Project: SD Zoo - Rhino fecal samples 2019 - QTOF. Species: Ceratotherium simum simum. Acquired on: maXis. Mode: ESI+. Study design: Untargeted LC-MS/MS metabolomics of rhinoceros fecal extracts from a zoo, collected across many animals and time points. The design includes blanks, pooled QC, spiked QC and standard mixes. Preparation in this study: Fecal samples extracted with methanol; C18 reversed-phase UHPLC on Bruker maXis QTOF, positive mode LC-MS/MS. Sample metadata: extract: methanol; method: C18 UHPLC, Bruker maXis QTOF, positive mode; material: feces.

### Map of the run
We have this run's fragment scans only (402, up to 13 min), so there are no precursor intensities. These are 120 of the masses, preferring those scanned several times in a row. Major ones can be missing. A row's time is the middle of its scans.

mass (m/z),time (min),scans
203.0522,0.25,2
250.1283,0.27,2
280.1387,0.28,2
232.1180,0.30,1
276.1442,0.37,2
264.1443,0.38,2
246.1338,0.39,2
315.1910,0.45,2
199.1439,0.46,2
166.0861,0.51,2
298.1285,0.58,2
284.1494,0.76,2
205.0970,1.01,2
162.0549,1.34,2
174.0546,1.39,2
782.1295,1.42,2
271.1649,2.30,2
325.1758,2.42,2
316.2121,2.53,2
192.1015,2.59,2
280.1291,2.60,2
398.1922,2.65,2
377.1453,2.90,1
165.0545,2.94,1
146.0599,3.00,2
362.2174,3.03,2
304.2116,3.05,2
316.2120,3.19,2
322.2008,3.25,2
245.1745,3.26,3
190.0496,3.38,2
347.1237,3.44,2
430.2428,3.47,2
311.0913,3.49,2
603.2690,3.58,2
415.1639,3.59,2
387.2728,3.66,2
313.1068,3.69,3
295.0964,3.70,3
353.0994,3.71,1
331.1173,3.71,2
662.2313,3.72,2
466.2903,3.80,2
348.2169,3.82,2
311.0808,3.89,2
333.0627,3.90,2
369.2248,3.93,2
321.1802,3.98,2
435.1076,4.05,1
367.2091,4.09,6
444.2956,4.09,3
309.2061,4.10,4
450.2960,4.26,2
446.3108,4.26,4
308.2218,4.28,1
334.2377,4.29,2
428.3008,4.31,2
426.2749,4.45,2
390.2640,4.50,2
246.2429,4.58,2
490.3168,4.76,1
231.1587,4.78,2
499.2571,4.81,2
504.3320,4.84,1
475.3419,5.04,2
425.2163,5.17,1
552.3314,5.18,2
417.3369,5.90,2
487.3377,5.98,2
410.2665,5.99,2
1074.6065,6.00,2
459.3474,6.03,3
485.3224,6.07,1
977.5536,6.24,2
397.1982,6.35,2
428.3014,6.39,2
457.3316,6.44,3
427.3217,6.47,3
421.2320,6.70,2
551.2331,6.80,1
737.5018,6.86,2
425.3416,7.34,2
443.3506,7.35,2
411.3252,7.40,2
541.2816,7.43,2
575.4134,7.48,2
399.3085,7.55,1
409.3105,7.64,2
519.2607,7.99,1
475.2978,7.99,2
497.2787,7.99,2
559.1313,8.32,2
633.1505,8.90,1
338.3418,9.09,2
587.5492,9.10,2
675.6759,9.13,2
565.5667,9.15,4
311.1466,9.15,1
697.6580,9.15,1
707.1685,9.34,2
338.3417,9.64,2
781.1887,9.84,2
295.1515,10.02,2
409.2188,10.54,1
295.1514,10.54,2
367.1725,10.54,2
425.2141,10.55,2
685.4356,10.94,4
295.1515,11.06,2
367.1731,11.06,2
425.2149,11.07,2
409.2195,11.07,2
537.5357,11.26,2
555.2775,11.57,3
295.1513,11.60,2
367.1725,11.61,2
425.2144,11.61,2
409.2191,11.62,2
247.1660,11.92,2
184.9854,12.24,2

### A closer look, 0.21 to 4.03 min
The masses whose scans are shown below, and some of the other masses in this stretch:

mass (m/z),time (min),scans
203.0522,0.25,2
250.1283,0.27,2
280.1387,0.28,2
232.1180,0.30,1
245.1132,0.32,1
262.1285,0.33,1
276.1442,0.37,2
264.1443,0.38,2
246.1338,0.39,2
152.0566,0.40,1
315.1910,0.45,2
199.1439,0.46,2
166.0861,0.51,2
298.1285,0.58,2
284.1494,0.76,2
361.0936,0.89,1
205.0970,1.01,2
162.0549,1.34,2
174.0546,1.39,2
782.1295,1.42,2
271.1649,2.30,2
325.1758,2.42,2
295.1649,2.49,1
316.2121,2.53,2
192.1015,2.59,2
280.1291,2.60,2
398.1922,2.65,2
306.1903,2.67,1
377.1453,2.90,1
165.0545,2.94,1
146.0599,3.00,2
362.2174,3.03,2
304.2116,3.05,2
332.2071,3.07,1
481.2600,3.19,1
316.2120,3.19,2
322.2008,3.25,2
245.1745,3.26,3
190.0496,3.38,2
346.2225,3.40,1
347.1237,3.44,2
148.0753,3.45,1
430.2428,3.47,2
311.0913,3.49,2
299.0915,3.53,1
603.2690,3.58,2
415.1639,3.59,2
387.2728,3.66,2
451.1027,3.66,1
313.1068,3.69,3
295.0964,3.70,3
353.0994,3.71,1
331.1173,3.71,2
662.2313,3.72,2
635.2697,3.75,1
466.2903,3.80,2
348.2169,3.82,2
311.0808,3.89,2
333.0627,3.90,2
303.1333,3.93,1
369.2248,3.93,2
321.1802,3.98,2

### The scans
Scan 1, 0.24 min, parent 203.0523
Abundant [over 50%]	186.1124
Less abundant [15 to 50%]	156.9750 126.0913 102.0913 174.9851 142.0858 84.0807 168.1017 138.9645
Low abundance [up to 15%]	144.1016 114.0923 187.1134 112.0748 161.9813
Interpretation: Reads as inorganic or metal-containing ion. This scan alone may not settle the call.

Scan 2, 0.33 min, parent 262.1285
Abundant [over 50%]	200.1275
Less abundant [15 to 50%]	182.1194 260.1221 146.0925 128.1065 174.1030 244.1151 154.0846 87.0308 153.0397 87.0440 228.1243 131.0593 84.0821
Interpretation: Ion C11H20NO6+, likely [M+H]+ of C11H19NO6; structure open.
Annotated peaks: 200.1275 C10H18NO3+ (CH2O3 lost) | 153.0397 C4H9O6+ (C7H11N lost) | 128.1065 C7H14NO+ (C4H6O5 lost) | 87.0440 C4H7O2+ (C7H13NO4 lost)

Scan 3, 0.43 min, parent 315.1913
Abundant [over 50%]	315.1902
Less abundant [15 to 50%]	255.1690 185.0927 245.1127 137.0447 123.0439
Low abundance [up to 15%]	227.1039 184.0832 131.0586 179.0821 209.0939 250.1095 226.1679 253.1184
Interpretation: Losses from the precursor: C2H4O2 to 255.1690. Fragments with one fitting formula: 123.0439 C7H7O2+.

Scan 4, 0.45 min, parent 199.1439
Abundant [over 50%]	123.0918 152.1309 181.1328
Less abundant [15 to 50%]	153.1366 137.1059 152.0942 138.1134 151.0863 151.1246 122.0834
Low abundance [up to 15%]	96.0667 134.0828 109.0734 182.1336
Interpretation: Ion C10H19N2O2+, likely [M+H]+ of C10H18N2O2; structure open.
Annotated peaks: 181.1328 C10H17N2O+ (H2O lost) | 152.0942 C8H12N2O+• | 151.0863 C8H11N2O+ | 123.0918 C7H11N2+ (C3H8O2 lost) | 122.0834 C7H10N2+•

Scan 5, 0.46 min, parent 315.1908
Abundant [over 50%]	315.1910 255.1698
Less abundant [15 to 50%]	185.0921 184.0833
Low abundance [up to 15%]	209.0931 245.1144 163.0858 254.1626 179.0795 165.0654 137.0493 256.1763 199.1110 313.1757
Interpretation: Losses from the precursor: C2H4O2 to 255.1698. Tentative formulas, best first: C15H27N2O5+ 0.23.

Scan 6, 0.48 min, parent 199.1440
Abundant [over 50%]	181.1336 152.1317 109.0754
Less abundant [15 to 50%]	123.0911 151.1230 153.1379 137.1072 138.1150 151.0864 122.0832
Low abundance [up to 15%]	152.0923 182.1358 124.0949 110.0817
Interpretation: Ion C10H19N2O2+, likely [M+H]+ of C10H18N2O2; structure open.
Annotated peaks: 181.1336 C10H17N2O+ (H2O lost) | 151.1230 C9H15N2+ (CH4O2 lost) | 151.0864 C8H11N2O+ | 137.1072 C8H13N2+ (C2H6O2 lost) | 123.0911 C7H11N2+ (C3H8O2 lost) | 122.0832 C7H10N2+• | 109.0754 C6H9N2+ (C4H10O2 lost)

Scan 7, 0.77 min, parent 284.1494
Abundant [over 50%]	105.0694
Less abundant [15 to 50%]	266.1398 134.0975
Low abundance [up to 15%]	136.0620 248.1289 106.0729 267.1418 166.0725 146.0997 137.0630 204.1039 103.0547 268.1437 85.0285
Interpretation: Ion formula probably C14H22NO5+. This scan alone may not settle the call.

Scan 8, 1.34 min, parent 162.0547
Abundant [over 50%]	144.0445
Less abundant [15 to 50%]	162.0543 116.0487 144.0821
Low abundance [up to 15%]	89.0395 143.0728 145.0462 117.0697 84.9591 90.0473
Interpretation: Ion C9H8NO2+, likely [M+H]+ of C9H7NO2; structure open. This scan alone may not settle the call.
Ranked candidates for C9H7NO2 [M+H]+: 2,8-Quinolinediol, O=c1ccc2cccc(O)c2[nH]1: 7% | quinoline-2,6-diol, Oc1ccc2nc(O)ccc2c1: 7% | 2,4-Quinolinediol, Oc1cc(O)c2ccccc2n1: 5% | 1,5-isoquinolinediol, O=c1[nH]ccc2c(O)cccc12: 5% | 7-hydroxy-1H-quinolin-2-one, O=c1ccc2ccc(O)cc2[nH]1: 3% | something else: 73%
Annotated peaks: 162.0543 precursor | 144.0445 C9H6NO+ (H2O lost) | 116.0487 C8H6N+ (CH2O2 lost)

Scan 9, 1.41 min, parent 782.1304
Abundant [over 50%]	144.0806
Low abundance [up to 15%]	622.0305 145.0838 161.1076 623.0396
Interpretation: Fragments with one fitting formula: 161.1076 C10H13N2+, 144.0806 C10H10N+.

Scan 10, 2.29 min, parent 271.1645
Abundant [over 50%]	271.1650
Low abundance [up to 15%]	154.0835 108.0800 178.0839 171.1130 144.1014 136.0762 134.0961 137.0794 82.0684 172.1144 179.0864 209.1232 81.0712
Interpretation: Ion formula probably C13H23N2O4+. This scan alone may not settle the call.

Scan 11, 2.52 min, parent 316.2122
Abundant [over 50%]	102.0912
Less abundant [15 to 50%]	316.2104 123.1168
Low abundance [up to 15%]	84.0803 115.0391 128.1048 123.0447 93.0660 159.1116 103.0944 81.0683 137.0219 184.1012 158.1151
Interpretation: Ion C16H30NO5+, likely [M+H]+ of C16H29NO5; structure open. This scan alone may not settle the call.
Ranked candidates for C16H29NO5 [M+H]+: COC(=O)CCC(=O)OCCN1C(C)(C)CC(O)CC1(C)C: 9% | CC1(C)CC(OC(=O)CCCC(=O)O)CC(C)(C)N1CCO (in silico): 3% | COC(=O)CCC(=O)OC1CC(C)(C)N(CCO)C(C)(C)C1 (in silico): 3% | something else: 85%
Annotated peaks: 316.2104 precursor | 123.1168 C9H15+ (C7H15NO5 lost) | 123.0447 C7H7O2+ | 115.0391 C5H7O3+ | 102.0912 C5H12NO+ | 84.0803 C5H10N+

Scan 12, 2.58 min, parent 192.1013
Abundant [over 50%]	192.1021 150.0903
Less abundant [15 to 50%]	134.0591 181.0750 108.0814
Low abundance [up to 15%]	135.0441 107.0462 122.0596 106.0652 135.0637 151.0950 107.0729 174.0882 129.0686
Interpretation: The ion is C11H14NO2+. This scan alone may not settle the call.
Annotated peaks: 192.1021 precursor | 150.0903 C9H12NO+ (C2H2O lost) | 135.0441 C8H7O2+ (C3H7N lost) | 134.0591 C8H8NO+ (C3H6O lost) | 122.0596 C7H8NO+ (C4H6O lost) | 108.0814 C7H10N+ (C4H4O2 lost) | 107.0729 C7H9N+• | 106.0652 C7H8N+ (C4H6O2 lost)

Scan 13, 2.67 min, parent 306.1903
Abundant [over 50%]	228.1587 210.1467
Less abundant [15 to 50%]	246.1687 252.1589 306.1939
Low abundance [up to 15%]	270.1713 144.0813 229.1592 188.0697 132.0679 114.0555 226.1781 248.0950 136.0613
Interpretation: Ion C14H28NO6+, likely [M+H]+ of C14H27NO6; structure open. This scan alone may not settle the call.
Annotated peaks: 306.1939 precursor | 252.1589 C14H22NO3+ (3 H2O lost) | 246.1687 C12H24NO4+ (C2H4O2 lost) | 228.1587 C12H22NO3+ (C2H6O3 lost) | 144.0813 C10H10N+ | 114.0555 C5H8NO2+ (C9H20O4 lost)

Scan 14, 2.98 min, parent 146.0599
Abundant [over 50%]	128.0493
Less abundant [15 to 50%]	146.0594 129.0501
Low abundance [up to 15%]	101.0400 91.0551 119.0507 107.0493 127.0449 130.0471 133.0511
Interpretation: The ion is C9H8NO+. This scan alone may not settle the call.
Annotated peaks: 146.0594 precursor | 128.0493 C9H6N+ (H2O lost)

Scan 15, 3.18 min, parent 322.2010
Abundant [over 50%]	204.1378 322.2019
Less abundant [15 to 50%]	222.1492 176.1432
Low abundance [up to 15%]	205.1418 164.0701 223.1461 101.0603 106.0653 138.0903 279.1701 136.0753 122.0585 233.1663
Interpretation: Ion formula probably C18H28NO4+.
Ranked candidates for C18H27NO4 [M+H]+: CCCCCCC1=CC(=NOC(=O)CCCOC)C(C)=CC1=O: 12% | something else: 88%
Annotated peaks: 222.1492 C13H20NO2+ (C5H8O2 lost) | 204.1378 C13H18NO+ (C5H10O3 lost) | 176.1432 C12H18N+ (C6H10O4 lost) | 164.0701 C9H10NO2+ (C9H18O2 lost) | 138.0903 C8H12NO+ (C10H16O3 lost) | 136.0753 C8H10NO+ (C10H18O3 lost) | 106.0653 C7H8N+ | 101.0603 C5H9O2+

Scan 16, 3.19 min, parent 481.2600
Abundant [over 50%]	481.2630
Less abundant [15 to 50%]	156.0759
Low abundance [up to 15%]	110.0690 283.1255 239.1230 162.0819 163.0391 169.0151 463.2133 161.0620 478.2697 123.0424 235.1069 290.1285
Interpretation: Fragments with one fitting formula: 156.0759 C6H10N3O2+.

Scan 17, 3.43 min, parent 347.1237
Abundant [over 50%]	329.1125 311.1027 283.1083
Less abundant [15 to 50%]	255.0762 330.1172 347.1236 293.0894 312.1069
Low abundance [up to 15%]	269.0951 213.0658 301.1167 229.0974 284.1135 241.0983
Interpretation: Ion C17H19N2O6+, likely [M+H]+ of C17H18N2O6; structure open.
Ranked candidates for C17H18N2O6 [M+H]+: O=Cc1cc(CCC(=O)O)c(Cc2[nH]c(C=O)cc2CCC(=O)O)[nH]1: 20% | something else: 80%
Annotated peaks: 347.1236 precursor | 329.1125 C17H17N2O5+ (H2O lost) | 311.1027 C17H15N2O4+ (2 H2O lost) | 301.1167 C16H17N2O4+ (CH2O2 lost) | 293.0894 C14H15NO6+• | 283.1083 C16H15N2O3+ (CH2O2 + H2O lost) | 255.0762 C14H11N2O3+ (C3H8O3 lost) | 229.0974 C13H13N2O2+ (C4H6O4 lost) | 213.0658 C12H9N2O2+ (C5H10O4 lost)

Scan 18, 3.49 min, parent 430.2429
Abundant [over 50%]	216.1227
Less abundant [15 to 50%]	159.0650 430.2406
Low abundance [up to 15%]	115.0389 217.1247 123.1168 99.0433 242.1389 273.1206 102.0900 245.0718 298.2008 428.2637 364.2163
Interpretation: [M+H]+ of C21H35NO8, probably COC(=O)CCC(=O)OCCN1C(C)(C)CC(OC(=O)CCC(=O)OC)CC1(C)C.
Ranked candidates for C21H35NO8 [M+H]+: COC(=O)CCC(=O)OCCN1C(C)(C)CC(OC(=O)CCC(=O)OC)CC1(C)C: 75% | something else: 25%
Annotated peaks: 430.2406 precursor | 298.2008 C16H28NO4+ (C5H8O4 lost) | 242.1389 C12H20NO4+ (C9H16O4 lost) | 216.1227 C10H18NO4+ | 159.0650 C7H11O4+ | 123.1168 C9H15+ | 115.0389 C5H7O3+ | 99.0433 C5H7O2+

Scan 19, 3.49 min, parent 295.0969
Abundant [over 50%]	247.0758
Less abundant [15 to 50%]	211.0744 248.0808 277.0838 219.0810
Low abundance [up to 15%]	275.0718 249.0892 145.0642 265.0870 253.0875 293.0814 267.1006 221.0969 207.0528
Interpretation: Ion formula probably C18H15O4+. This ion alone may not settle the call.
Annotated peaks: 267.1006 C17H15O3+ (CO lost) | 247.0758 C17H11O2+ (CH4O2 lost) | 219.0810 C16H11O+ (C2H4O3 lost) | 211.0744 C14H11O2+ (C4H4O2 lost) | 145.0642 C10H9O+ (C8H6O3 lost)

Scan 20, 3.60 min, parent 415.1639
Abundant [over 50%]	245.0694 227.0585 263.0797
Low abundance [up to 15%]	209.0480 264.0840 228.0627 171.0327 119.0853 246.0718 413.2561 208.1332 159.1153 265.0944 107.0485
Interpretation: Fragments with one fitting formula: 119.0853 C9H11+. Tentative formulas, best first: C17H27N4O6S+ 0.09.

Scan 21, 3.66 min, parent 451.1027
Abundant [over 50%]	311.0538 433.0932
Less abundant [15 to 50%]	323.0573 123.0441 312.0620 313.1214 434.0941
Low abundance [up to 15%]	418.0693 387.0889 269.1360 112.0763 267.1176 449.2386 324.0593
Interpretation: Fragments with one fitting formula: 123.0441 C7H7O2+.

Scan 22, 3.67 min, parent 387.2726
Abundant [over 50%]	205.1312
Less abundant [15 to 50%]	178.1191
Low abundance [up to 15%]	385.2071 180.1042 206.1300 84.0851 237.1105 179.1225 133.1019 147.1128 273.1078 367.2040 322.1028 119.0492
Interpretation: The ion is C20H36N4NaO2+. This scan alone may not settle the call.
Annotated peaks: 205.1312 C10H18N2NaO+ (C10H18N2O lost) | 178.1191 C9H17NNaO+ | 147.1128 C6H15N2O2+ | 133.1019 C10H13+ | 119.0492 C8H7O+

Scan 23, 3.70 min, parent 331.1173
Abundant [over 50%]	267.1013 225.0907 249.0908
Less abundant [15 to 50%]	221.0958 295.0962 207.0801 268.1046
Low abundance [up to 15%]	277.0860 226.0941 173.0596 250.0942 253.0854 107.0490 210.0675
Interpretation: Ion C18H19O6+, likely [M+H]+ of C18H18O6; structure open.
Annotated peaks: 295.0962 C18H15O4+ (2 H2O lost) | 277.0860 C18H13O3+ (3 H2O lost) | 267.1013 C17H15O3+ (CH2O2 + H2O lost) | 253.0854 C16H13O3+ (C2H6O3 lost) | 249.0908 C17H13O2+ | 225.0907 C15H13O2+ (C3H6O4 lost) | 221.0958 C16H13O+ (C2H6O5 lost) | 207.0801 C15H11O+ (C3H8O5 lost) | 173.0596 C11H9O2+ (C7H10O4 lost) | 107.0490 C7H7O+

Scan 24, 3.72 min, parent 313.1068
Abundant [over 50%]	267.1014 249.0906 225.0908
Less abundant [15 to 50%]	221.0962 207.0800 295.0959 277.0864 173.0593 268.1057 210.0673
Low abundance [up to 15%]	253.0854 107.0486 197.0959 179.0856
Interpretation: Comes out with scan 23, and together they fit one molecule, C18H18O6, as [M+H]+ there and [M+H-H2O]+ here. So this ion is probably C18H17O5+.
Annotated peaks: 295.0959 C18H15O4+ (H2O lost) | 277.0864 C18H13O3+ (2 H2O lost) | 267.1014 C17H15O3+ (CH2O2 lost) | 253.0854 C16H13O3+ (C2H4O2 lost) | 249.0906 C17H13O2+ (CH2O2 + H2O lost) | 225.0908 C15H13O2+ (C3H4O3 lost) | 221.0962 C16H13O+ (C2H4O4 lost) | 210.0673 C14H10O2+• | 207.0800 C15H11O+ (C3H6O4 lost) | 197.0959 C14H13O+ (C4H4O4 lost) | 179.0856 C14H11+ (C4H6O5 lost) | 173.0593 C11H9O2+ (C7H8O3 lost) | 107.0486 C7H7O+

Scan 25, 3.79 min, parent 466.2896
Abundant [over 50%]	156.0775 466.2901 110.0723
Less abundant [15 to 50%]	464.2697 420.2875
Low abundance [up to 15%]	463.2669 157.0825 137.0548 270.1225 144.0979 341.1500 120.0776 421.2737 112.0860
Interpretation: Ion C24H40N3O6+, likely [M+H]+ of C24H39N3O6; structure open. This scan alone may not settle the call.
Annotated peaks: 466.2901 precursor | 137.0548 C3H9N2O4+ | 112.0860 C5H10N3+

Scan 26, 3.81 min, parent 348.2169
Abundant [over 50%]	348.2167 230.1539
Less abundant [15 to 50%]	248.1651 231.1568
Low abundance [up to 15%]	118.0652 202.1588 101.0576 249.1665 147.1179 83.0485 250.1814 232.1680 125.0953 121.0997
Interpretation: The ion is C20H30NO4+.
Annotated peaks: 348.2167 precursor | 248.1651 C15H22NO2+ (C5H8O2 lost) | 230.1539 C15H20NO+ (C5H10O3 lost) | 202.1588 C14H20N+ (C6H10O4 lost) | 118.0652 C8H8N+

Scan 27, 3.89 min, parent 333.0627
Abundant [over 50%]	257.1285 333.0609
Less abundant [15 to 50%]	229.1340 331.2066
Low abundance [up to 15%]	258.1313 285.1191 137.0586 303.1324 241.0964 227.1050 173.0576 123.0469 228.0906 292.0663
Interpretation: The ion is C12H14N4NaO4S+. This ion alone may not settle the call. Much of the strong signal is not assigned to this ion.

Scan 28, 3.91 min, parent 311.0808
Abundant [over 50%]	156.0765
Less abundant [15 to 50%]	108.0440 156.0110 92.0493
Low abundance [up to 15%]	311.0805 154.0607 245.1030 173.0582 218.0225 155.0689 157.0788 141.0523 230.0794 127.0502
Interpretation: [M+H]+ of C12H14N4O4S, probably Sulfadimethoxine, COc1cc(NS(=O)(=O)c2ccc(N)cc2)nc(OC)n1.
Ranked candidates for C12H14N4O4S [M+H]+: Sulfadimethoxine, COc1cc(NS(=O)(=O)c2ccc(N)cc2)nc(OC)n1: 79% | sulphamoprine, COc1cc(OC)nc(NS(=O)(=O)c2ccc(N)cc2)n1: 9% | Sulfadoxine, COc1ncnc(NS(=O)(=O)c2ccc(N)cc2)c1OC: 5% | something else: 7%
Annotated peaks: 311.0805 precursor | 245.1030 C12H13N4O2+ (H2O2S lost) | 218.0225 C6H8N3O4S+ (C6H7N lost) | 156.0765 C6H10N3O2+ (C6H5NO2S lost) | 156.0110 C6H6NO2S+ (C6H9N3O2 lost) | 154.0607 C6H8N3O2+ (C6H7NO2S lost) | 108.0440 C6H6NO+ | 92.0493 C6H6N+

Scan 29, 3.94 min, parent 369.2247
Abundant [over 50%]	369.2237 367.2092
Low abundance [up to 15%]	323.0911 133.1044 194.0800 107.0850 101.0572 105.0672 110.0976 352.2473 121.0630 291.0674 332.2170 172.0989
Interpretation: Ion formula probably C18H34NaO6+. This scan alone may not settle the call.

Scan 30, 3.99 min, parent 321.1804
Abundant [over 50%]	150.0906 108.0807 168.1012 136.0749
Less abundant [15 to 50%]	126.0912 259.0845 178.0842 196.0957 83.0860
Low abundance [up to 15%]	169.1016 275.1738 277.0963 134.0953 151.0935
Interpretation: Ion C17H25N2O4+, likely [M+H]+ of C17H24N2O4; structure open.
Annotated peaks: 275.1738 C16H23N2O2+ (CH2O2 lost) | 196.0957 C10H14NO3+ (C7H11NO lost) | 168.1012 C9H14NO2+ (C8H11NO2 lost) | 150.0906 C9H12NO+ (C8H13NO3 lost) | 136.0749 C8H10NO+ (C9H15NO3 lost) | 134.0953 C9H12N+ (C8H13NO4 lost) | 126.0912 C7H12NO+ (C10H13NO3 lost) | 108.0807 C7H10N+ | 83.0860 C6H11+

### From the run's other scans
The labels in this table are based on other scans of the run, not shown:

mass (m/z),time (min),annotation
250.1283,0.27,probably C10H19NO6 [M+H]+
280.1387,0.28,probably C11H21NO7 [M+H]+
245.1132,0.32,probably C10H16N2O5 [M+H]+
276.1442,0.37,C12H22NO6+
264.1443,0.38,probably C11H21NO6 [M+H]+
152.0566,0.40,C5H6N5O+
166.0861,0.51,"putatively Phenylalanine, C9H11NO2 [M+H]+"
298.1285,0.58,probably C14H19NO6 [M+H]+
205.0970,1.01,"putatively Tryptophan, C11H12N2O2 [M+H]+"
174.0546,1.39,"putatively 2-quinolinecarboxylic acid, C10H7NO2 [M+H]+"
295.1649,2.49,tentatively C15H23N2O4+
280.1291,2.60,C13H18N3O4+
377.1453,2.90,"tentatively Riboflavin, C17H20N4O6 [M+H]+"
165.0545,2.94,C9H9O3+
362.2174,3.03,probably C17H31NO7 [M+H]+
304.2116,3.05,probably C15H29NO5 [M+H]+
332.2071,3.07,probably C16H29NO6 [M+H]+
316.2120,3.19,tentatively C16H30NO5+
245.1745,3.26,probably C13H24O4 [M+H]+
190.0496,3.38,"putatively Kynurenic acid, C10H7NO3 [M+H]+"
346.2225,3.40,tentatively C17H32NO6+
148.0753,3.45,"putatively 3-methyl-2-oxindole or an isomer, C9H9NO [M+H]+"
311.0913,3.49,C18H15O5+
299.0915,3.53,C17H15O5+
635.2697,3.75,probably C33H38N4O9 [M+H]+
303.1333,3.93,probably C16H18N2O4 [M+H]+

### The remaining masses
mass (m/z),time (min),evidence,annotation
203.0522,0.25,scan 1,probably an inorganic or metal-containing ion
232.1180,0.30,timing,probably [M+H-H2O]+ of the molecule that gives 250.1283 (C10H19NO6)
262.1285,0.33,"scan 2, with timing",probably [M+H-H2O]+ of the molecule that gives 280.1387 (C11H21NO7)
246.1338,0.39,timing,probably [M+H-H2O]+ of the molecule that gives 264.1443 (C11H21NO6)
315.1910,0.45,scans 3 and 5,unknown
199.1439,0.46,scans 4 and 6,probably C10H18N2O2 [M+H]+
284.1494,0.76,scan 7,tentatively C14H22NO5+
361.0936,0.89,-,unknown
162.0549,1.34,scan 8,probably C9H7NO2 [M+H]+
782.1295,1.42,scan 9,unknown
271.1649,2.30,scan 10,tentatively C13H23N2O4+
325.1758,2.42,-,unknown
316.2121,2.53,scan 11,probably C16H29NO5 [M+H]+
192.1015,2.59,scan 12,probably C11H14NO2+
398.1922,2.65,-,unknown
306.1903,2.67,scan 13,probably C14H27NO6 [M+H]+
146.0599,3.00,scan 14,probably C9H8NO+
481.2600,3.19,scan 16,unknown
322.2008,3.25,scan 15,tentatively C18H28NO4+
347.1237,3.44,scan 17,probably C17H18N2O6 [M+H]+
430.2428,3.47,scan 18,"likely COC(=O)CCC(=O)OCCN1C(C)(C)CC(OC(=O)CCC(=O)OC)CC1(C)C, C21H35NO8 [M+H]+, usually a lab contaminant"
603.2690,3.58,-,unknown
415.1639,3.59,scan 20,unknown
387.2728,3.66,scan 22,probably C20H36N4NaO2+
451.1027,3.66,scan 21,unknown
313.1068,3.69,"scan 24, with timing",probably [M+H-H2O]+ of the molecule that gives 331.1173 (C18H18O6)
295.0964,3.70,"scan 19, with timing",probably [M+H-2H2O]+ of the molecule that gives 331.1173 (C18H18O6)
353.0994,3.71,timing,probably [M+Na]+ of the molecule that gives 331.1173 (C18H18O6)
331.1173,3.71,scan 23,probably C18H18O6 [M+H]+
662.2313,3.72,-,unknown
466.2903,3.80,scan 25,probably C24H39N3O6 [M+H]+
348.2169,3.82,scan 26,C20H30NO4+
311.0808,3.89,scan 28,"likely Sulfadimethoxine, C12H14N4O4S [M+H]+, often an added standard"
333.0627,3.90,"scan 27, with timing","probably [M+Na]+ of the molecule that gives 311.0808 (likely Sulfadimethoxine), often an added standard"
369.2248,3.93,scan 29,tentatively C18H34NaO6+
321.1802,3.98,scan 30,probably C17H24N2O4 [M+H]+

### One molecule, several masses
- At 0.27 min, 2 masses probably come from one molecule, C10H19NO6: 250.1283 [M+H]+ and 232.1180 [M+H-H2O]+.
- At 0.28 min, 2 masses probably come from one molecule, C11H21NO7: 280.1387 [M+H]+ and 262.1285 [M+H-H2O]+.
- At 0.38 min, 2 masses probably come from one molecule, C11H21NO6: 264.1443 [M+H]+ and 246.1338 [M+H-H2O]+.
- At 3.71 min, 4 masses probably come from one molecule, C18H18O6: 331.1173 [M+H]+, 353.0994 [M+Na]+, 313.1068 [M+H-H2O]+ and 295.0964 [M+H-2H2O]+.
- At 3.89 min, 2 masses probably come from one molecule, likely Sulfadimethoxine (C12H14N4O4S), often an added standard: 311.0808 [M+H]+ and 333.0627 [M+Na]+.